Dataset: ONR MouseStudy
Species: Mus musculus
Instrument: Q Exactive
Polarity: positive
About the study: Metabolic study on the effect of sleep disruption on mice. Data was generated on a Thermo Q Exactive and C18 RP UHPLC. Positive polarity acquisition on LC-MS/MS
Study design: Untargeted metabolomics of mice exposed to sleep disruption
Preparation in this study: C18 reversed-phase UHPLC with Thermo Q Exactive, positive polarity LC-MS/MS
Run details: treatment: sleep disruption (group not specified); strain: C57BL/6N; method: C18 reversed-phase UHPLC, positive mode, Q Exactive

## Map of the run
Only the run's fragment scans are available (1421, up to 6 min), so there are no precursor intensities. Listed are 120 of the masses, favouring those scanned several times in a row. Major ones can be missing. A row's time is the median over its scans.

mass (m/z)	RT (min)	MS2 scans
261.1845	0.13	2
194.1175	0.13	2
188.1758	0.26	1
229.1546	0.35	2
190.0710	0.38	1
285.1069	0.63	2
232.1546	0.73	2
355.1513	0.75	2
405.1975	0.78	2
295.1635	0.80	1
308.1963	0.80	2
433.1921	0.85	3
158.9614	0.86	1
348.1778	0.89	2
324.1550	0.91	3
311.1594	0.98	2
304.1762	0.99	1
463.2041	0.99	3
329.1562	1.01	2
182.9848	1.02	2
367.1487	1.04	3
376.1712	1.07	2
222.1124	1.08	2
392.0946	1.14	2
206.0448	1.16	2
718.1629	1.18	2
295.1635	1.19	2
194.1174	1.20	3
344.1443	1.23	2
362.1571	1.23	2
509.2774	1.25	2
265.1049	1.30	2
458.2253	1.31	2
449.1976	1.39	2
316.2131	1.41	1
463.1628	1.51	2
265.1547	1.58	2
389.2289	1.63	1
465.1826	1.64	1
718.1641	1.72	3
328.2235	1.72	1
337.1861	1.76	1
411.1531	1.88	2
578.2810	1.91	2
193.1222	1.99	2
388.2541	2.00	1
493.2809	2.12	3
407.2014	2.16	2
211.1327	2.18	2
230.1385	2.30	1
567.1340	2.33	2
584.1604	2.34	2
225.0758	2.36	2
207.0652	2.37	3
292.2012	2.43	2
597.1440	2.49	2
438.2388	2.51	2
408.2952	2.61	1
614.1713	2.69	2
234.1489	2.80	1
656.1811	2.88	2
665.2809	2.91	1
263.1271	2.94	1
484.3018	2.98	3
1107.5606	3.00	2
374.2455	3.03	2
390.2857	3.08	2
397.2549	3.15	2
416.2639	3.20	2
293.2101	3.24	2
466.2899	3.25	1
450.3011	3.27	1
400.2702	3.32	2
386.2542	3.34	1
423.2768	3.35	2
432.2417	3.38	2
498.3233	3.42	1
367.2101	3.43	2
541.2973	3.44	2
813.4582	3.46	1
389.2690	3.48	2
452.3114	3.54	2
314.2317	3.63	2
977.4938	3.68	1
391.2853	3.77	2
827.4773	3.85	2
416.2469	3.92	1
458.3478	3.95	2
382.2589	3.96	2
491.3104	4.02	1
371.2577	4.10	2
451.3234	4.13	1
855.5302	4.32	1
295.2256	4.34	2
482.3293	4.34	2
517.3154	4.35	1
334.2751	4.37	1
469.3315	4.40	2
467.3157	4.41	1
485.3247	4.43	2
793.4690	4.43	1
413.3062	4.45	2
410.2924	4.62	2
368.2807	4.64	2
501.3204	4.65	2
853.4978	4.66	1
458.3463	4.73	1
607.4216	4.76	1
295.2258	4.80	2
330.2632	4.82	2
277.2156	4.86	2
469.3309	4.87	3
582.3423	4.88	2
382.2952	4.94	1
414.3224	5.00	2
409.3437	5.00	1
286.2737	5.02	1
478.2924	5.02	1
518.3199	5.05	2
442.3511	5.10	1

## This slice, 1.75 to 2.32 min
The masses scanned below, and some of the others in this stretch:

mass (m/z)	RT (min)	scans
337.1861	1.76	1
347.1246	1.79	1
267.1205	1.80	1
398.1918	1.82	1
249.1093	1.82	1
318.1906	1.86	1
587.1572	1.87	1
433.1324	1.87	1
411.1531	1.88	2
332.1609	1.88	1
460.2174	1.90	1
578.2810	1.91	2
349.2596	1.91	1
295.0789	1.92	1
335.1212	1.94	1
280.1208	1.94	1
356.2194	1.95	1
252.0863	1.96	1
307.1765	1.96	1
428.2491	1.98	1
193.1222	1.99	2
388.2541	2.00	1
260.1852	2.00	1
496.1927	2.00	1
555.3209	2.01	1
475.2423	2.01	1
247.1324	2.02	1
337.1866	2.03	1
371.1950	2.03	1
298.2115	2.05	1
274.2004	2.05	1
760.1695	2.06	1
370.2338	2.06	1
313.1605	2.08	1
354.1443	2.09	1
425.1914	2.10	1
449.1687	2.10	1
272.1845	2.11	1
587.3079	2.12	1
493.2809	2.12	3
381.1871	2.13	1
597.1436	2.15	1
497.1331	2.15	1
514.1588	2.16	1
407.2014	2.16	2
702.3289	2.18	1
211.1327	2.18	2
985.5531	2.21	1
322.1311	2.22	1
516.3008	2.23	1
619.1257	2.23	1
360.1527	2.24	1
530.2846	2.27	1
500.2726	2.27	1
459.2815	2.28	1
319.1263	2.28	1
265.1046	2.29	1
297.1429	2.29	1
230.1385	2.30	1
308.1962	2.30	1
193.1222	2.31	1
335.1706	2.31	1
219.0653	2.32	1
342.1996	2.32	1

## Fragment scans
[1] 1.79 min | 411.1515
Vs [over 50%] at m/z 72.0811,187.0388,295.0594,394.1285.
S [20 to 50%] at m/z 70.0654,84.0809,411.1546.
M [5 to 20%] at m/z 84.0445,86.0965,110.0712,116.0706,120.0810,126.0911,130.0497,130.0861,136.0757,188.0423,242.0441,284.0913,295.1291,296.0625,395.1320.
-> Fragments with one fitting formula: 116.0706 C5H10NO2+, 86.0965 C5H12N+, 84.0809 C5H10N+, 72.0811 C4H10N+, 70.0654 C4H8N+. Possible markers: 86.0965 (leucine or isoleucine immonium), 84.0809 (lysine or pipecolate immonium), 70.0654 (proline immonium). No confident formula. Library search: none.

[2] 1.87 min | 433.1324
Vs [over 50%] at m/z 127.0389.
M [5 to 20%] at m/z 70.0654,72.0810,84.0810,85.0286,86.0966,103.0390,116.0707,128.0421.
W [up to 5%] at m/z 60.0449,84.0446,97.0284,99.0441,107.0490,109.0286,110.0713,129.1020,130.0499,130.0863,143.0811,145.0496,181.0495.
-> Fragments with one fitting formula: 86.0966 C5H12N+, 85.0286 C4H5O2+, 84.0810 C5H10N+, 72.0810 C4H10N+, 70.0654 C4H8N+. Possible markers: 70.0654 (proline immonium). No confident formula. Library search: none.

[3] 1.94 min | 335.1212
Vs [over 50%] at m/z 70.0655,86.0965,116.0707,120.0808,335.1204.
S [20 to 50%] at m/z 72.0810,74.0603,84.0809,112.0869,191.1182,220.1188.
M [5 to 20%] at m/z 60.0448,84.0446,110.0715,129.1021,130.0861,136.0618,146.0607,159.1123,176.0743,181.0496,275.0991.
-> Composition C14H20N2NaO6+; not identified further. Another ion of the same compound would help confirm this.

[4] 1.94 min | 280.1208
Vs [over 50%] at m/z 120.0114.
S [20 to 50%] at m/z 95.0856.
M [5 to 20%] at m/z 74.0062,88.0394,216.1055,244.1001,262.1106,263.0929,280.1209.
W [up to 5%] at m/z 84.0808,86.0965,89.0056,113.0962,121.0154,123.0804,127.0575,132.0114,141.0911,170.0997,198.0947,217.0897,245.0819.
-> Assigned product ions: 244.1001 C11H18NO3S+, 120.0114 C3H6NO2S+, 95.0856 C7H11+. Ion C11H22NO5S+, likely [M+H]+ of C11H21NO5S; structure open. Class: Carboxylic acids and derivatives.
Possible structures for C11H21NO5S [M+H]+ (probability):
- CCCCCC(O)C(SCC(N)C(=O)O)C(=O)O (in silico), p=15%
- other, p=85%

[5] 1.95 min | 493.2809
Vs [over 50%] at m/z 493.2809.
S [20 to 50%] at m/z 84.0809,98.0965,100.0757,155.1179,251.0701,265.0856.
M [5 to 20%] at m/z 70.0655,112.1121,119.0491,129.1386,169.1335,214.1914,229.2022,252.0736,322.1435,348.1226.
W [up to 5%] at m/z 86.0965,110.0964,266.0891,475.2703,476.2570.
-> Precursor loses H2O to 475.2703. Tentatively O=C1C2c3cc(ccc3OC2c2ccc(O)cc2)C2CC(O)=NCCCN1CCCCNCCCN2 or a related isomer (C28H36N4O4, [M+H]+).
Possible structures for C28H36N4O4 [M+H]+ (probability):
- O=C1C2c3cc(ccc3OC2c2ccc(O)cc2)C2CC(O)=NCCCN1CCCCNCCCN2, p=35%
- O=C1CC2NCCCNCCCCN(CCCN1)C(=O)C=Cc1ccc(O)c(c1)Oc1ccc2cc1, p=12%
- O=C1CC2NCCCNCCCCN(CCCN1)C(=O)C1c3c(cccc32)OC1c1ccc(O)cc1, p=11%
- O=C1CC2NCCCCNCCCN(CCCN1)C(=O)C1c3cc2ccc3OC1c1ccc(O)cc1, p=6%
- other, p=36%

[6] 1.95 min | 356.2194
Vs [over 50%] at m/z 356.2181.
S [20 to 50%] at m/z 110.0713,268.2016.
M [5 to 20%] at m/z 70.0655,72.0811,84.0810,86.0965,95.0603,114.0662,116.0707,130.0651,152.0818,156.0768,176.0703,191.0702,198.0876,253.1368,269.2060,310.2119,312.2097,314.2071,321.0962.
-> Peaks explained: 314.2071 C15H28N3O4+, 310.2119 C16H28N3O3+, 268.2016 C14H26N3O2+, 152.0818 C7H10N3O+, 114.0662 C4H8N3O+, 110.0713 C5H8N3+. [M+H]+ of C17H29N3O5; best candidate, uncertain: N(alpha)-acetyl-N(tele)-(1,4-dihydroxynonan-3-yl)-histidine, CCCCCC(O)C(CCO)n1cnc(CC(NC(C)=O)C(=O)O)c1. Class: Carboxylic acids and derivatives.
Possible structures for C17H29N3O5 [M+H]+ (probability):
- N(alpha)-acetyl-N(tele)-(1,4-dihydroxynonan-3-yl)-histidine, CCCCCC(O)C(CCO)n1cnc(CC(NC(C)=O)C(=O)O)c1, p=53%
- other, p=47%

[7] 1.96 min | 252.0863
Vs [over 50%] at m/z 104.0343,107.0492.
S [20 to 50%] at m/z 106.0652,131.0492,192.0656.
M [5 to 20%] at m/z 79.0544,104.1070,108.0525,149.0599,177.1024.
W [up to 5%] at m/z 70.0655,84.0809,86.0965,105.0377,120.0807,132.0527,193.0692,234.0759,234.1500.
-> Assigned product ions: 192.0656 C10H10NO3+, 131.0492 C9H7O+, 107.0492 C7H7O+, 104.0343 C3H6NO3+. Ion C12H14NO5+, likely [M+H]+ of C12H13NO5; structure open.
Possible structures for C12H13NO5 [M+H]+ (probability):
- O=C(O)CC(=O)NC(CC(=O)O)c1ccccc1 (in silico), p=21%
- other, p=79%

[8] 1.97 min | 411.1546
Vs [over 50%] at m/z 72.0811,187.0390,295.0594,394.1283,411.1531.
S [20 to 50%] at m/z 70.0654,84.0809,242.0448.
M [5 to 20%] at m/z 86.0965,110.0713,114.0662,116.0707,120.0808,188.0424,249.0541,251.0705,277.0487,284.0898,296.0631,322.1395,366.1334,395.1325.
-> Precursor loses NH3 to 394.1283, CH3NO to 366.1334. Formula candidates: C22H23N2O6+, score 0.89. If C22H23N2O6+: assigned ions: 394.1283 C22H20NO6+, 295.0594 C17H11O5+, 242.0448 C13H8NO4+, 187.0390 C11H7O3+, 72.0811 C4H10N+, 70.0654 C4H8N+. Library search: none.

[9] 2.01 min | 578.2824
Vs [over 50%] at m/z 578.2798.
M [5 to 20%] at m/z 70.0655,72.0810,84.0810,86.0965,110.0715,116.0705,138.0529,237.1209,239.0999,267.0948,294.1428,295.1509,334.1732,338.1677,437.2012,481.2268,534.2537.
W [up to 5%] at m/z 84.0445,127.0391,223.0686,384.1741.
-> Fragment formulas: 294.1428 C12H21N3NaO4+, 138.0529 C5H9NNaO2+, 110.0715 C5H8N3+, 86.0965 C5H12N+, 84.0810 C5H10N+, 70.0655 C4H8N+. Ion C25H41N5NaO9+, likely [M+Na]+ of C25H41N5O9; structure open.

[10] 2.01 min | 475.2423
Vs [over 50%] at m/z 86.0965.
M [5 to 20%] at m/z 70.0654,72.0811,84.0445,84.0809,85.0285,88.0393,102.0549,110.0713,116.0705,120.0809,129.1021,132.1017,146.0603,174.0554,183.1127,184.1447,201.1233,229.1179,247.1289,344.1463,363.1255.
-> Ion C20H35N4O9+, likely [M+H]+ of C20H34N4O9; structure open. Class: Polypeptides.

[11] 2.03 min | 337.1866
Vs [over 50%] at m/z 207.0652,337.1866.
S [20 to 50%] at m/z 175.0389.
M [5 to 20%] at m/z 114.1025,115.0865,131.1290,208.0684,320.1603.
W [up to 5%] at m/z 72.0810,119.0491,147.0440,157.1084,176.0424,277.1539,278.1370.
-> Peaks explained: 207.0652 C11H11O4+, 175.0389 C10H7O3+, 114.1025 C5H12N3+. [M+H]+ of C16H24N4O4; best candidate, uncertain: Sinapoylagmatine, COc1cc(C=CC(=O)NCCCCN=C(N)N)cc(OC)c1O. Class: Cinnamic acids and derivatives.
Possible structures for C16H24N4O4 [M+H]+ (probability):
- Sinapoylagmatine, COc1cc(C=CC(=O)NCCCCN=C(N)N)cc(OC)c1O, p=64%
- other, p=36%

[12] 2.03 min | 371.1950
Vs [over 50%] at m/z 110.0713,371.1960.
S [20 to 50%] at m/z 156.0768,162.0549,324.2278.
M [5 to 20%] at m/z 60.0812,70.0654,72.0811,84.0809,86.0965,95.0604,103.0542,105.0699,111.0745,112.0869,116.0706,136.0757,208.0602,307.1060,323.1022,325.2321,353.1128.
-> Fragments with one fitting formula: 105.0699 C8H9+, 95.0604 C5H7N2+, 84.0809 C5H10N+, 70.0654 C4H8N+, 60.0812 C3H10N+. No confident formula. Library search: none.

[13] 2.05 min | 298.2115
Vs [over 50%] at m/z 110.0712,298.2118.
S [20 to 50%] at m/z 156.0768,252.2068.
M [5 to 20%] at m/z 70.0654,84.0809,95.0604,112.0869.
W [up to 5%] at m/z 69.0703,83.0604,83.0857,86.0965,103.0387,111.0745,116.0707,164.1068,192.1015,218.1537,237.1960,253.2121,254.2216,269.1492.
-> Fragment formulas: 252.2068 C14H26N3O+, 156.0768 C6H10N3O2+, 110.0712 C5H8N3+. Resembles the [M+H]+ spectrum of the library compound (CCCCCCCCC(=O)NC(Cc1c[nH]cn1)C(=O)O, m/z 296.1969); the precursor differs by +H2. 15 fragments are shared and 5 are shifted. Ion C15H28N3O3+, neutral C15H27N3O3. Suggests two more hydrogens (a reduced form). The formula is firmer than the structure.

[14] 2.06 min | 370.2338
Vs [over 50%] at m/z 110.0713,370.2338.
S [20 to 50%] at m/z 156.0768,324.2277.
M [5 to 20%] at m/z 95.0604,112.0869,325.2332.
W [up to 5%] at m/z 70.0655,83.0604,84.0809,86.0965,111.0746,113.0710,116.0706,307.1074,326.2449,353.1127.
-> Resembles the [M+H]+ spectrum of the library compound (CCCCCCCCCCCC(=O)NC(Cc1c[nH]cn1)C(=O)O, m/z 338.2438); the precursor differs by +O2. (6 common, 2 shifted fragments) Formula C18H31N3O5, [M+H]+. Most simply two more oxygens, position undetermined. The scaffold is a hypothesis.

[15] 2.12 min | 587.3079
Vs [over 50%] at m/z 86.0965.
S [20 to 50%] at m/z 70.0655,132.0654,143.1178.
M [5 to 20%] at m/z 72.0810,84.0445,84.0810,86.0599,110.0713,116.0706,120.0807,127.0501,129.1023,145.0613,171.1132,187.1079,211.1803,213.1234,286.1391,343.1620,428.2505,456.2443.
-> Ion C25H43N6O10+, likely [M+H]+ of C25H42N6O10; structure open.

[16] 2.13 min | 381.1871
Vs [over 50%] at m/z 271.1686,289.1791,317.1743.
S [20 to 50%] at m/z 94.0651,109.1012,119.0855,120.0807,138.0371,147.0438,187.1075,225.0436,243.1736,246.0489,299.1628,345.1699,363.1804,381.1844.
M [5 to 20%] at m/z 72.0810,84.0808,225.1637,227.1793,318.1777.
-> Fragments with one fitting formula: 120.0807 C8H10N+, 119.0855 C9H11+, 109.1012 C8H13+, 94.0651 C6H8N+, 84.0808 C5H10N+. Possible markers: 120.0807 (phenylalanine immonium), 84.0808 (lysine or pipecolate immonium). No confident formula. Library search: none.

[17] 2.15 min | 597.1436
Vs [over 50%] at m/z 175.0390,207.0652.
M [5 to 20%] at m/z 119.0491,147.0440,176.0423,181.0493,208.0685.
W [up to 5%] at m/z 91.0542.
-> Tentative composition C26H29O16+. Class: Organooxygen compounds.

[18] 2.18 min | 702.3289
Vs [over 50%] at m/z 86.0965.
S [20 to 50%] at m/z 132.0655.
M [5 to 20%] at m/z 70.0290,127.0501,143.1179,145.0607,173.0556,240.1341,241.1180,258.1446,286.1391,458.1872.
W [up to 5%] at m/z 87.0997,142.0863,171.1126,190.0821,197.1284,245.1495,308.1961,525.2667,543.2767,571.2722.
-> Fragments: 132.0655 C5H10NO3+, 86.0965 C5H12N+. Ion C29H48N7O13+, likely [M+H]+ of C29H47N7O13; structure open. Class: Carboxylic acids and derivatives.

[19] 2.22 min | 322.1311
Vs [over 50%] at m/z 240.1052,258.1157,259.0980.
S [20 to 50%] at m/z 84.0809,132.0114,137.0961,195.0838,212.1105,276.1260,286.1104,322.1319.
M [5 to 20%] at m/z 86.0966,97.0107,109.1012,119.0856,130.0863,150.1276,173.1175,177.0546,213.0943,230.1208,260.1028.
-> Ion C13H24NO6S+, likely [M+H]+ of C13H23NO6S; structure open. Class: Carboxylic acids and derivatives.

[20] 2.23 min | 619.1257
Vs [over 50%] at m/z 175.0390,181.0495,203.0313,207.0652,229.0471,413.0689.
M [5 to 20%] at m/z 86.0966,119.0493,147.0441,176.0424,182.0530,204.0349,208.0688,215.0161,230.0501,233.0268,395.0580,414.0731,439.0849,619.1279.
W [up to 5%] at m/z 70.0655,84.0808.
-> Assigned product ions: 229.0471 C11H10NaO4+, 203.0313 C9H8NaO4+. Ion C26H28NaO16+, likely [M+Na]+ of C26H28O16; structure open.
Possible structures for C26H28O16 [M+Na]+ (probability):
- COc1cc(C=CC(=O)OC(C(=O)O)C(O)C(O)C(OC(=O)c2cc(OC)c(O)c(OC)c2)C(=O)O)cc(OC)c1O (in silico), p=15%
- other, p=85%

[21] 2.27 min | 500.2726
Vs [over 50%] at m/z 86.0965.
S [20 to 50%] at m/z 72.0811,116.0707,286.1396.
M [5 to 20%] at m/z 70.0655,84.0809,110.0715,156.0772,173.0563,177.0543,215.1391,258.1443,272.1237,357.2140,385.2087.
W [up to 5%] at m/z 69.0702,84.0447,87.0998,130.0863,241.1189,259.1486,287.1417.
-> Fragment formulas: 286.1396 C12H20N3O5+, 258.1443 C11H20N3O4+, 116.0707 C5H10NO2+, 86.0965 C5H12N+, 72.0811 C4H10N+, 70.0655 C4H8N+. Ion C22H38N5O8+, likely [M+H]+ of C22H37N5O8; structure open.

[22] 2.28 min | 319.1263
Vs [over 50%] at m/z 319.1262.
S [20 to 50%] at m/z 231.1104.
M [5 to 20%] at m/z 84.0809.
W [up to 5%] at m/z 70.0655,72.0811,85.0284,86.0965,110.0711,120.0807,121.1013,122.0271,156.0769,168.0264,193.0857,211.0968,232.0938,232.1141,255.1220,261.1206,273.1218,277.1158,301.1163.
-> Ion C14H20N2NaO5+, likely [M+Na]+ of C14H20N2O5; structure open. Class: Carboxylic acids and derivatives.

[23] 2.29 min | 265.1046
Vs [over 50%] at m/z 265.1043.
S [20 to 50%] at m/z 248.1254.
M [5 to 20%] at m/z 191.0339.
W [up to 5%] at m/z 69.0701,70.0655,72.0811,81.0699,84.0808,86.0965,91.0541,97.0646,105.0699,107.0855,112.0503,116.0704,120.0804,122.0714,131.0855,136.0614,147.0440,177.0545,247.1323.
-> Fragments with one fitting formula: 120.0804 C8H10N+, 84.0808 C5H10N+, 70.0655 C4H8N+, 69.0701 C5H9+. No confident formula. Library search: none.

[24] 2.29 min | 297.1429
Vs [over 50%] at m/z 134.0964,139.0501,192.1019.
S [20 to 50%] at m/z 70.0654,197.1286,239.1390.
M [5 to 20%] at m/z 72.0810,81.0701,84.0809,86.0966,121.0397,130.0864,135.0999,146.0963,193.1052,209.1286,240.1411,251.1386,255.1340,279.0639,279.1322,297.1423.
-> Precursor loses CH2O2 to 251.1386. Ion C14H21N2O5+, likely [M+H]+ of C14H20N2O5; structure open. Class: Carboxylic acids and derivatives.

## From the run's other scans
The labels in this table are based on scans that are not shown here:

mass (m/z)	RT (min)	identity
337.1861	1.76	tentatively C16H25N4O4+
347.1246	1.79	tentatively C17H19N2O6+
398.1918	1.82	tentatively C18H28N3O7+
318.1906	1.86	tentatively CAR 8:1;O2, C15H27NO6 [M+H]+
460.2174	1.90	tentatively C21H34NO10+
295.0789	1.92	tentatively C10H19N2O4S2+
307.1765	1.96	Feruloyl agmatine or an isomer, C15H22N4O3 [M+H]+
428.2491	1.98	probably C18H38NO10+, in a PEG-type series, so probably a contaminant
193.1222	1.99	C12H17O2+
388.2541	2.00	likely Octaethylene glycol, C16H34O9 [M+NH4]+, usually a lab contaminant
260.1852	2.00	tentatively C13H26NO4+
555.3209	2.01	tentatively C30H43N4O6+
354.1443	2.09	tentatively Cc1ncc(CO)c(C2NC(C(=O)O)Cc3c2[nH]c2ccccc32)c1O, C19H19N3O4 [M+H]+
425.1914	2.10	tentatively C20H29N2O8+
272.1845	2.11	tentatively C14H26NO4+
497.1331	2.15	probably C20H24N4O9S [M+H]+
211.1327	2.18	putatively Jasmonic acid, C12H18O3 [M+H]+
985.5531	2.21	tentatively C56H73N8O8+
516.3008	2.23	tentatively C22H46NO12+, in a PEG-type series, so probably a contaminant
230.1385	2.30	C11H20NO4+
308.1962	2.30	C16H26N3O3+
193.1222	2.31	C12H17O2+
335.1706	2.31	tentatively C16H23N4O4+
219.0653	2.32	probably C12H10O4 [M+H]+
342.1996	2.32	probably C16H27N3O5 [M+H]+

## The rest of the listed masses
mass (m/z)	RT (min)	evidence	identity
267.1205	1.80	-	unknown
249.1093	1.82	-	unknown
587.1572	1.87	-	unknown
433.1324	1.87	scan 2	unknown
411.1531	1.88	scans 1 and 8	unknown
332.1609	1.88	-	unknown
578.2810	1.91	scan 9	probably C25H41N5O9 [M+Na]+
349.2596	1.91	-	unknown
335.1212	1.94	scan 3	probably C14H20N2NaO6+
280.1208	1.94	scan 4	probably C11H21NO5S [M+H]+
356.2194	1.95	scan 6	tentatively N(alpha)-acetyl-N(tele)-(1,4-dihydroxynonan-3-yl)-histidine, C17H29N3O5 [M+H]+
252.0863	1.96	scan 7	probably C12H13NO5 [M+H]+
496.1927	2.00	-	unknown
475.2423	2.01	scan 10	probably C20H34N4O9 [M+H]+
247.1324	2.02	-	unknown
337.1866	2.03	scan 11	tentatively Sinapoylagmatine, C16H24N4O4 [M+H]+
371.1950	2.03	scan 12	unknown
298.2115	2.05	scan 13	probably C15H27N3O3 [M+H]+
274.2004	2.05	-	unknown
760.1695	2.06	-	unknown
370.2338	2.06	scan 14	probably C18H31N3O5 [M+H]+
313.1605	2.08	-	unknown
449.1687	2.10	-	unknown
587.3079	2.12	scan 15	probably C25H42N6O10 [M+H]+
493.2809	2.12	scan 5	tentatively O=C1C2c3cc(ccc3OC2c2ccc(O)cc2)C2CC(O)=NCCCN1CCCCNCCCN2 or an isomer, C28H36N4O4 [M+H]+
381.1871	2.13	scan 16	unknown
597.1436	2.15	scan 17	tentatively C26H29O16+
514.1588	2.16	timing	probably [M+NH4]+ of the molecule that gives 497.1331 (C20H24N4O9S)
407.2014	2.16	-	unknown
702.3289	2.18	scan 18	probably C29H47N7O13 [M+H]+
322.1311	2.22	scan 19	probably C13H23NO6S [M+H]+
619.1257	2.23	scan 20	probably C26H28O16 [M+Na]+
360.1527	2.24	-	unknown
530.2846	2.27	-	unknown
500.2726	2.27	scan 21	probably C22H37N5O8 [M+H]+
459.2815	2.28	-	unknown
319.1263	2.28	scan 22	probably C14H20N2O5 [M+Na]+
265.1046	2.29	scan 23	unknown
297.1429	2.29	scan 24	probably C14H20N2O5 [M+H]+

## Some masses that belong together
- At 2.15 min, 2 masses probably come from one molecule, C20H24N4O9S: 497.1331 [M+H]+ and 514.1588 [M+NH4]+.